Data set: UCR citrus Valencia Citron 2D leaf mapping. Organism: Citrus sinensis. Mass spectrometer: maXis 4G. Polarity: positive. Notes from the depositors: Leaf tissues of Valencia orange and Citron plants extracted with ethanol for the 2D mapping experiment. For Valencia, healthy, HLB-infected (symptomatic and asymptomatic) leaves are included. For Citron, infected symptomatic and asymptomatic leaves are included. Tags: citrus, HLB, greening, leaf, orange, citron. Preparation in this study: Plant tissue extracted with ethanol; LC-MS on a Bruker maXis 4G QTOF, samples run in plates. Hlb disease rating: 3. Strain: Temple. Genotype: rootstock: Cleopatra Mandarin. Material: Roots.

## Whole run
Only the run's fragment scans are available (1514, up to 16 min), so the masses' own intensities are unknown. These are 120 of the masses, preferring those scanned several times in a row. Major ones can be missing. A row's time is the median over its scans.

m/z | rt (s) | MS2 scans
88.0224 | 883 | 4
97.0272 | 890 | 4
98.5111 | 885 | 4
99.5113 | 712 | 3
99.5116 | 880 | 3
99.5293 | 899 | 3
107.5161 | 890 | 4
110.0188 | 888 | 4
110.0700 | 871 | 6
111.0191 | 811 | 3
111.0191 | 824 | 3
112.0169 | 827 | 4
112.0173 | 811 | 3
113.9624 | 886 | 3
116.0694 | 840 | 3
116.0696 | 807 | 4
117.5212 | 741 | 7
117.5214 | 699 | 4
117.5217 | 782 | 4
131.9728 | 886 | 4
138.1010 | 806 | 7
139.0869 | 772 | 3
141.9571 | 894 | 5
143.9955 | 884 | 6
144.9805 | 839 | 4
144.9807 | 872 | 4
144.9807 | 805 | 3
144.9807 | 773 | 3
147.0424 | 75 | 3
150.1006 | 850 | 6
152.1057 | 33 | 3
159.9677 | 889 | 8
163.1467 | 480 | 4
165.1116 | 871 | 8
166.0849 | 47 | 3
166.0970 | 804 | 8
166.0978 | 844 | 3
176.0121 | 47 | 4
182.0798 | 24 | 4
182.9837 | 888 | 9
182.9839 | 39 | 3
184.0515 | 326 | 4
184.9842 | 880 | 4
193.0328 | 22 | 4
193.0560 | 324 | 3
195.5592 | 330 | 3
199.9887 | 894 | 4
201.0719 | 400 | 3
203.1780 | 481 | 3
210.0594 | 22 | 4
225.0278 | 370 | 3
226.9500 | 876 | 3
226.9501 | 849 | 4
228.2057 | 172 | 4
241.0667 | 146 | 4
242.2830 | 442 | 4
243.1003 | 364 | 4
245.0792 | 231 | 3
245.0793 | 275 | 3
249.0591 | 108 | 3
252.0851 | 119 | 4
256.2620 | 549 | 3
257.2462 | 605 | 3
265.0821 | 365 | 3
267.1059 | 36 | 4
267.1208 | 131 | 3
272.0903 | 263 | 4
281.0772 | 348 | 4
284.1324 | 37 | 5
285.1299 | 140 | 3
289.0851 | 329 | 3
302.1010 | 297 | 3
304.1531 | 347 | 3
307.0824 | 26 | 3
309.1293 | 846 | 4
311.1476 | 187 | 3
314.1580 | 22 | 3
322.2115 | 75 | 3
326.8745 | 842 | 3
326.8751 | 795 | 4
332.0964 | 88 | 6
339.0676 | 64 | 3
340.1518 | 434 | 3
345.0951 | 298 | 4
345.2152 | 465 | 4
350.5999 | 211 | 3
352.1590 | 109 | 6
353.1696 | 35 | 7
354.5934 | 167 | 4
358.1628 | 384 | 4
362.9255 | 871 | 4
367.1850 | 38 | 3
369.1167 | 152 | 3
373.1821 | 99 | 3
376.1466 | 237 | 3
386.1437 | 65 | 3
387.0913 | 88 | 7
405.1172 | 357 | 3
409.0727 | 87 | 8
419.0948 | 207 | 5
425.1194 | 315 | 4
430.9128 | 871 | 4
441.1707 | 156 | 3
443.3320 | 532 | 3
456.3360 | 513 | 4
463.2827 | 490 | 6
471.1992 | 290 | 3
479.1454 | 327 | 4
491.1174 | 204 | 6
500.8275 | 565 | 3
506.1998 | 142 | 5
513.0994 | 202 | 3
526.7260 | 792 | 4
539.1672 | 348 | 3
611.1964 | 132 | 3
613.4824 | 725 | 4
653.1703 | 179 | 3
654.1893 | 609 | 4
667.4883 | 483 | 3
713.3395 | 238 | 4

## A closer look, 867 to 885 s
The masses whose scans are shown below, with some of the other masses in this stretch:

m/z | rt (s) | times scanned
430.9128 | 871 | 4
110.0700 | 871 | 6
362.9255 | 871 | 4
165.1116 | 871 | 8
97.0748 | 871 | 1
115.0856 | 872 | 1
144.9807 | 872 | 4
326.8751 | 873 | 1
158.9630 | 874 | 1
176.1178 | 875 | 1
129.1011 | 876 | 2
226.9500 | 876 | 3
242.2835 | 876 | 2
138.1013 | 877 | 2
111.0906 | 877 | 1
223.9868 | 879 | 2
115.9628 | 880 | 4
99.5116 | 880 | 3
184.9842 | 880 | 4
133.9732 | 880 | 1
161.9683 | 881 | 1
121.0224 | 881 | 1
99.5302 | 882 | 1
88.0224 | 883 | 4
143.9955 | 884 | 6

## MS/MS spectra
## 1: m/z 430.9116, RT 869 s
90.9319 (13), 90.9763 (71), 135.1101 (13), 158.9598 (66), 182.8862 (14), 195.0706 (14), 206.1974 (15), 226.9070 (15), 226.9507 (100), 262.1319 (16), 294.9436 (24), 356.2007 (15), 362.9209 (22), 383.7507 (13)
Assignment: Reads as salt cluster ion. A better scan would help confirm this.

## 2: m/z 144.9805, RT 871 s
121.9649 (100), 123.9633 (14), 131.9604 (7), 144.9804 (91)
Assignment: Reads as inorganic or metal-containing ion.

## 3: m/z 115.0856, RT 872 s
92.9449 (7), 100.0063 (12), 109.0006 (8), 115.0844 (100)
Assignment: Ion formula C5H11N2O+; adduct and structure open. A better scan would help confirm this.

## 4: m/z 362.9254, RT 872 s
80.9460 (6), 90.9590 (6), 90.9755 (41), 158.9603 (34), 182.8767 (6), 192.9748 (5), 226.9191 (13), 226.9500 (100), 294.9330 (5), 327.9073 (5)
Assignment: Reads as salt cluster ion.

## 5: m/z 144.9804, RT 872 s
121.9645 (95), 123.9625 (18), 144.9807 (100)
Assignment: Reads as inorganic or metal-containing ion. A better scan would help confirm this.

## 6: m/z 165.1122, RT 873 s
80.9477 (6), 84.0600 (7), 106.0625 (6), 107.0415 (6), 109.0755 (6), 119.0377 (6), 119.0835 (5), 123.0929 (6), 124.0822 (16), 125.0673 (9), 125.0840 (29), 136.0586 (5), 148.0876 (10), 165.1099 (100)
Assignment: Small ions: 109.0755 C6H9N2+. No confident formula. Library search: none.

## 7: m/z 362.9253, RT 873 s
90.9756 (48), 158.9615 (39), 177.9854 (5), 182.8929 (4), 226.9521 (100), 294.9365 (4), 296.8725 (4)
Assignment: Reads as salt cluster ion.

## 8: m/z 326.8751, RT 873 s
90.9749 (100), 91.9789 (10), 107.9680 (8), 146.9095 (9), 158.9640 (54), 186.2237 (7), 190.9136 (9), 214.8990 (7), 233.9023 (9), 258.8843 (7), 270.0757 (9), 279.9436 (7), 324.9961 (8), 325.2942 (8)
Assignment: Reads as inorganic or metal-containing ion. A better scan would help confirm this.

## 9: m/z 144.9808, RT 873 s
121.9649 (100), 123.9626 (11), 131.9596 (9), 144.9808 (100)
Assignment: Reads as inorganic or metal-containing ion.

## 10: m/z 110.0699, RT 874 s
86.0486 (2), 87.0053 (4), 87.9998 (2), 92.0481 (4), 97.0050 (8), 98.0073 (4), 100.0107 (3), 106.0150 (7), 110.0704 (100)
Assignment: Ion C5H8N3+, likely [M+H]+ of C5H7N3; structure open.

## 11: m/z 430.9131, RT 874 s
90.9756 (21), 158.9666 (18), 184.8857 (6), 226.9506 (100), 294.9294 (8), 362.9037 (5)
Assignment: Reads as salt cluster ion.

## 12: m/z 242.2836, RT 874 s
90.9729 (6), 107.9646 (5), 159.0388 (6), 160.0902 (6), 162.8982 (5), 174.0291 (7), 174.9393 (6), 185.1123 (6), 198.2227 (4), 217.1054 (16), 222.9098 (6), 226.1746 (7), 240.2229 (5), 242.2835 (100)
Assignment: Tentative composition C16H36N+. A better scan would help confirm this.

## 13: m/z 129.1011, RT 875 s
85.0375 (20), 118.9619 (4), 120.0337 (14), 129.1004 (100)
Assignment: Ion C6H13N2O+, likely [M+H]+ of C6H12N2O; structure open. A better scan would help confirm this.
Peaks:
  m/z 129.1004 precursor
  m/z 85.0375 C3H5N2O+

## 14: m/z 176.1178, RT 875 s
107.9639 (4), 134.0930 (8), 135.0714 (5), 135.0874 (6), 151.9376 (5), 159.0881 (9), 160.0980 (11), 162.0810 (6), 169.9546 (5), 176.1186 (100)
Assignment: Tentative composition C10H14N3+.

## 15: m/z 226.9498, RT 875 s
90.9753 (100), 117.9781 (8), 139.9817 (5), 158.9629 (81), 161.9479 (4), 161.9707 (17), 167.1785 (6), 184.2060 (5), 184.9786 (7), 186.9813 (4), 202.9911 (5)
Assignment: Reads as salt cluster ion.

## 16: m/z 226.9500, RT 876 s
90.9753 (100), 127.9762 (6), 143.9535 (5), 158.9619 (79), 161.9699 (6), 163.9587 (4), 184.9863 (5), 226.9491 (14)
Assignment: Reads as salt cluster ion. A better scan would help confirm this.

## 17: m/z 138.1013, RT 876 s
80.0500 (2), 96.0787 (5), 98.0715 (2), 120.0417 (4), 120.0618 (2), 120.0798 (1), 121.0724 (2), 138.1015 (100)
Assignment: Ion C7H12N3+, likely [M+H]+ of C7H11N3; structure open. A better scan would help confirm this.
Peaks:
  m/z 138.1015 precursor
  m/z 98.0715 C4H8N3+
  m/z 96.0787 C6H10N+
  m/z 80.0500 C5H6N+
Chance of each structure for C7H11N3 [M+H]+:
  2,4,6-triaminotoluene, Cc1c(N)cc(N)cc1N (0.34)
  6-[(E)-prop-1-enyl]-1,4-dihydropyrimidin-2-amine, CC=CC1=CCN=C(N)N1 (0.15)
  5-amino-2-ethenylpenta-2,4-dienimidamide, C=CC(=CC=CN)C(=N)N (0.08)
  not listed (0.43)

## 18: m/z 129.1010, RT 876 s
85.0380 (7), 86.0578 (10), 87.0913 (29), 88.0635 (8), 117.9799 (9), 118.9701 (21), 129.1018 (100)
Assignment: Ion C6H13N2O+, likely [M+H]+ of C6H12N2O; structure open. A better scan would help confirm this.
Peaks:
  m/z 129.1018 precursor
  m/z 87.0913 C4H11N2+
  m/z 85.0380 C3H5N2O+
Chance of each structure for C6H12N2O [M+H]+:
  1-Acetylpiperazine, CC(=O)N1CCNCC1 (0.11)
  not listed (0.89)

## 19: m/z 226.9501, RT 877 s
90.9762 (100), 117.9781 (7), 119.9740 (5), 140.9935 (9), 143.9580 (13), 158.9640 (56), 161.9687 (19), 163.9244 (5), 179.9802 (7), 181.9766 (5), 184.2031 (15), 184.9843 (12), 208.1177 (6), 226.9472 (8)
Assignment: Reads as salt cluster ion.

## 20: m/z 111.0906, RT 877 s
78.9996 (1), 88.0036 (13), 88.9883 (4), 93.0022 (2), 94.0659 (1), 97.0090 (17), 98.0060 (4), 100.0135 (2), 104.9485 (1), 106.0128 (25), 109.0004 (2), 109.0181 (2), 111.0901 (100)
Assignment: Tentative composition C6H11N2+. A better scan would help confirm this.

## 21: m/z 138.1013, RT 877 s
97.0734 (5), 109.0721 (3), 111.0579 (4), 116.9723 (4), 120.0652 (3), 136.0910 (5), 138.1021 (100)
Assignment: Tentative composition C7H12N3+. A better scan would help confirm this.

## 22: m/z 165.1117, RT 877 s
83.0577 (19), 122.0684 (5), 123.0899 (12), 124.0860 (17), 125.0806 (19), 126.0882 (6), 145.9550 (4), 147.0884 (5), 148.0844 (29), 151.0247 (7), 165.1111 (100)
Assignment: Tentative composition C8H13N4+.
Peaks:
  m/z 165.1111 precursor
  m/z 148.0844 C8H10N3+
  m/z 125.0806 C5H9N4+
  m/z 124.0860 C6H10N3+
  m/z 123.0899 C7H11N2+

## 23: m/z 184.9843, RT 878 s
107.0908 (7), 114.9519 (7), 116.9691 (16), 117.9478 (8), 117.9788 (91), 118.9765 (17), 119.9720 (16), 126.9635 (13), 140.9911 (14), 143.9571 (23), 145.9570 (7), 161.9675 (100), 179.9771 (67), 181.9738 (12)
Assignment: Reads as inorganic or metal-containing ion.

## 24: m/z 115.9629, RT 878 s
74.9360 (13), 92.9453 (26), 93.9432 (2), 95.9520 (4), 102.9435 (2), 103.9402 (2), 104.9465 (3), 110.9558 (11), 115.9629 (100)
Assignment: Reads as inorganic or metal-containing ion.

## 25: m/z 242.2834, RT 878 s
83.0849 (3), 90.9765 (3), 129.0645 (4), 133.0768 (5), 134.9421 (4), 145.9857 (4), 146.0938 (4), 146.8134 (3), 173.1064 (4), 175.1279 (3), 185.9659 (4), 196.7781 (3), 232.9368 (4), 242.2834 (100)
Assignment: Ion formula C16H36N+; adduct and structure open. A better scan would help confirm this.

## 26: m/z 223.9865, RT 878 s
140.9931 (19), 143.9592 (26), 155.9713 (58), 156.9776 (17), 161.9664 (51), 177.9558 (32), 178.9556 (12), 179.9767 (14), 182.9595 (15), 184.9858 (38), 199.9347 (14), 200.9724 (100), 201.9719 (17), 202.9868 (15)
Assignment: Reads as inorganic or metal-containing ion.

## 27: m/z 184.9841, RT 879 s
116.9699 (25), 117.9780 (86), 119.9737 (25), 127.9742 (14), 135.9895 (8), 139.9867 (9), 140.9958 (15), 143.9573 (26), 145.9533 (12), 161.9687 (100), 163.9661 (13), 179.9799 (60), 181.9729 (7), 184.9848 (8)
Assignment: Reads as inorganic or metal-containing ion.

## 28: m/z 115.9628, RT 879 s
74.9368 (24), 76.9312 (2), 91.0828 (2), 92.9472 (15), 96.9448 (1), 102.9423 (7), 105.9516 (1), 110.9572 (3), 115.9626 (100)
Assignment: Reads as inorganic or metal-containing ion.

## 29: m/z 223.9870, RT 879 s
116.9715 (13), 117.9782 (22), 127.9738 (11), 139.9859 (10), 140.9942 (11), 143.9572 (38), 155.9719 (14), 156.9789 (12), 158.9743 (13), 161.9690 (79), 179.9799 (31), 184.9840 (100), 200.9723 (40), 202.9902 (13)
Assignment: Reads as inorganic or metal-containing ion.

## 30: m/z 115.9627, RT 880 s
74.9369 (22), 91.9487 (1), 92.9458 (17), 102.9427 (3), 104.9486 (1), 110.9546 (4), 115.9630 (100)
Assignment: Reads as inorganic or metal-containing ion. A better scan would help confirm this.

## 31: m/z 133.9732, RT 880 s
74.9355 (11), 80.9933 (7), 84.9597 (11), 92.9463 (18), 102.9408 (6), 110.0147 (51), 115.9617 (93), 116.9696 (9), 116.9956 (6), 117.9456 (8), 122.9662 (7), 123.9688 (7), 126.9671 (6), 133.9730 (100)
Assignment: Reads as inorganic or metal-containing ion.

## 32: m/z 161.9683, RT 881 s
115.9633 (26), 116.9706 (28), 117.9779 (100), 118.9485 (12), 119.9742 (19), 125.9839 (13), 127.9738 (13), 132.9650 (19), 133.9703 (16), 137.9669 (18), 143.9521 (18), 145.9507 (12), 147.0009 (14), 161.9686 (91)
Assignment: Reads as inorganic or metal-containing ion.

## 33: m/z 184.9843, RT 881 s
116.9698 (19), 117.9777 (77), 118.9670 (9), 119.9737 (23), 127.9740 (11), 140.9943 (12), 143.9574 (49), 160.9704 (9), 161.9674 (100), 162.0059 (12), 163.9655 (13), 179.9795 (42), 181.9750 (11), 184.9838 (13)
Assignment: Reads as inorganic or metal-containing ion.

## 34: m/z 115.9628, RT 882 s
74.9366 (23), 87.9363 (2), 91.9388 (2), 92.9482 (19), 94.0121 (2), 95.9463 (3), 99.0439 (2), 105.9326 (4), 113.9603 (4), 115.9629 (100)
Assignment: Reads as inorganic or metal-containing ion.

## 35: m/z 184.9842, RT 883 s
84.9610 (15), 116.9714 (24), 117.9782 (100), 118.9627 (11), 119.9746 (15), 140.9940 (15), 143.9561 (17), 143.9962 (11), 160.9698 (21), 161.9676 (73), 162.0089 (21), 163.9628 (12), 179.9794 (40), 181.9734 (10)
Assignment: Reads as inorganic or metal-containing ion.

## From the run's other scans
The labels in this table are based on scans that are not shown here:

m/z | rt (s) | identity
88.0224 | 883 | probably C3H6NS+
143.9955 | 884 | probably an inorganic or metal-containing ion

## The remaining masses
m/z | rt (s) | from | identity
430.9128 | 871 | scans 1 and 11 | probably a salt cluster ion
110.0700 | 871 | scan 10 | probably C5H7N3 [M+H]+
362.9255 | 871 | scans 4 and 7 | probably a salt cluster ion
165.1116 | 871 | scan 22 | tentatively C8H13N4+
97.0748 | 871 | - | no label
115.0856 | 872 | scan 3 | probably C5H11N2O+
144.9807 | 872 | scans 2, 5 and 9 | probably an inorganic or metal-containing ion
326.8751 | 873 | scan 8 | probably an inorganic or metal-containing ion
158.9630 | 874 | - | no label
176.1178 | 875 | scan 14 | tentatively C10H14N3+
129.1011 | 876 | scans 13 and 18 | probably C6H12N2O [M+H]+
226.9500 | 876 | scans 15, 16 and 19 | probably a salt cluster ion
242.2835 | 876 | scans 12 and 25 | tentatively C16H36N+
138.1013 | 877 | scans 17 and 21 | probably C7H11N3 [M+H]+
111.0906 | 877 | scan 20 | tentatively C6H11N2+
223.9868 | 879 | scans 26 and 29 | probably an inorganic or metal-containing ion
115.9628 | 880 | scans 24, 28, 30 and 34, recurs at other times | probably an inorganic or metal-containing ion (perhaps background, or a peak's tail)
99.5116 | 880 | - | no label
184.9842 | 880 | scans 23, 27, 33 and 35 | probably an inorganic or metal-containing ion
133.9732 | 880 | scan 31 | probably an inorganic or metal-containing ion
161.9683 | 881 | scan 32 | probably an inorganic or metal-containing ion
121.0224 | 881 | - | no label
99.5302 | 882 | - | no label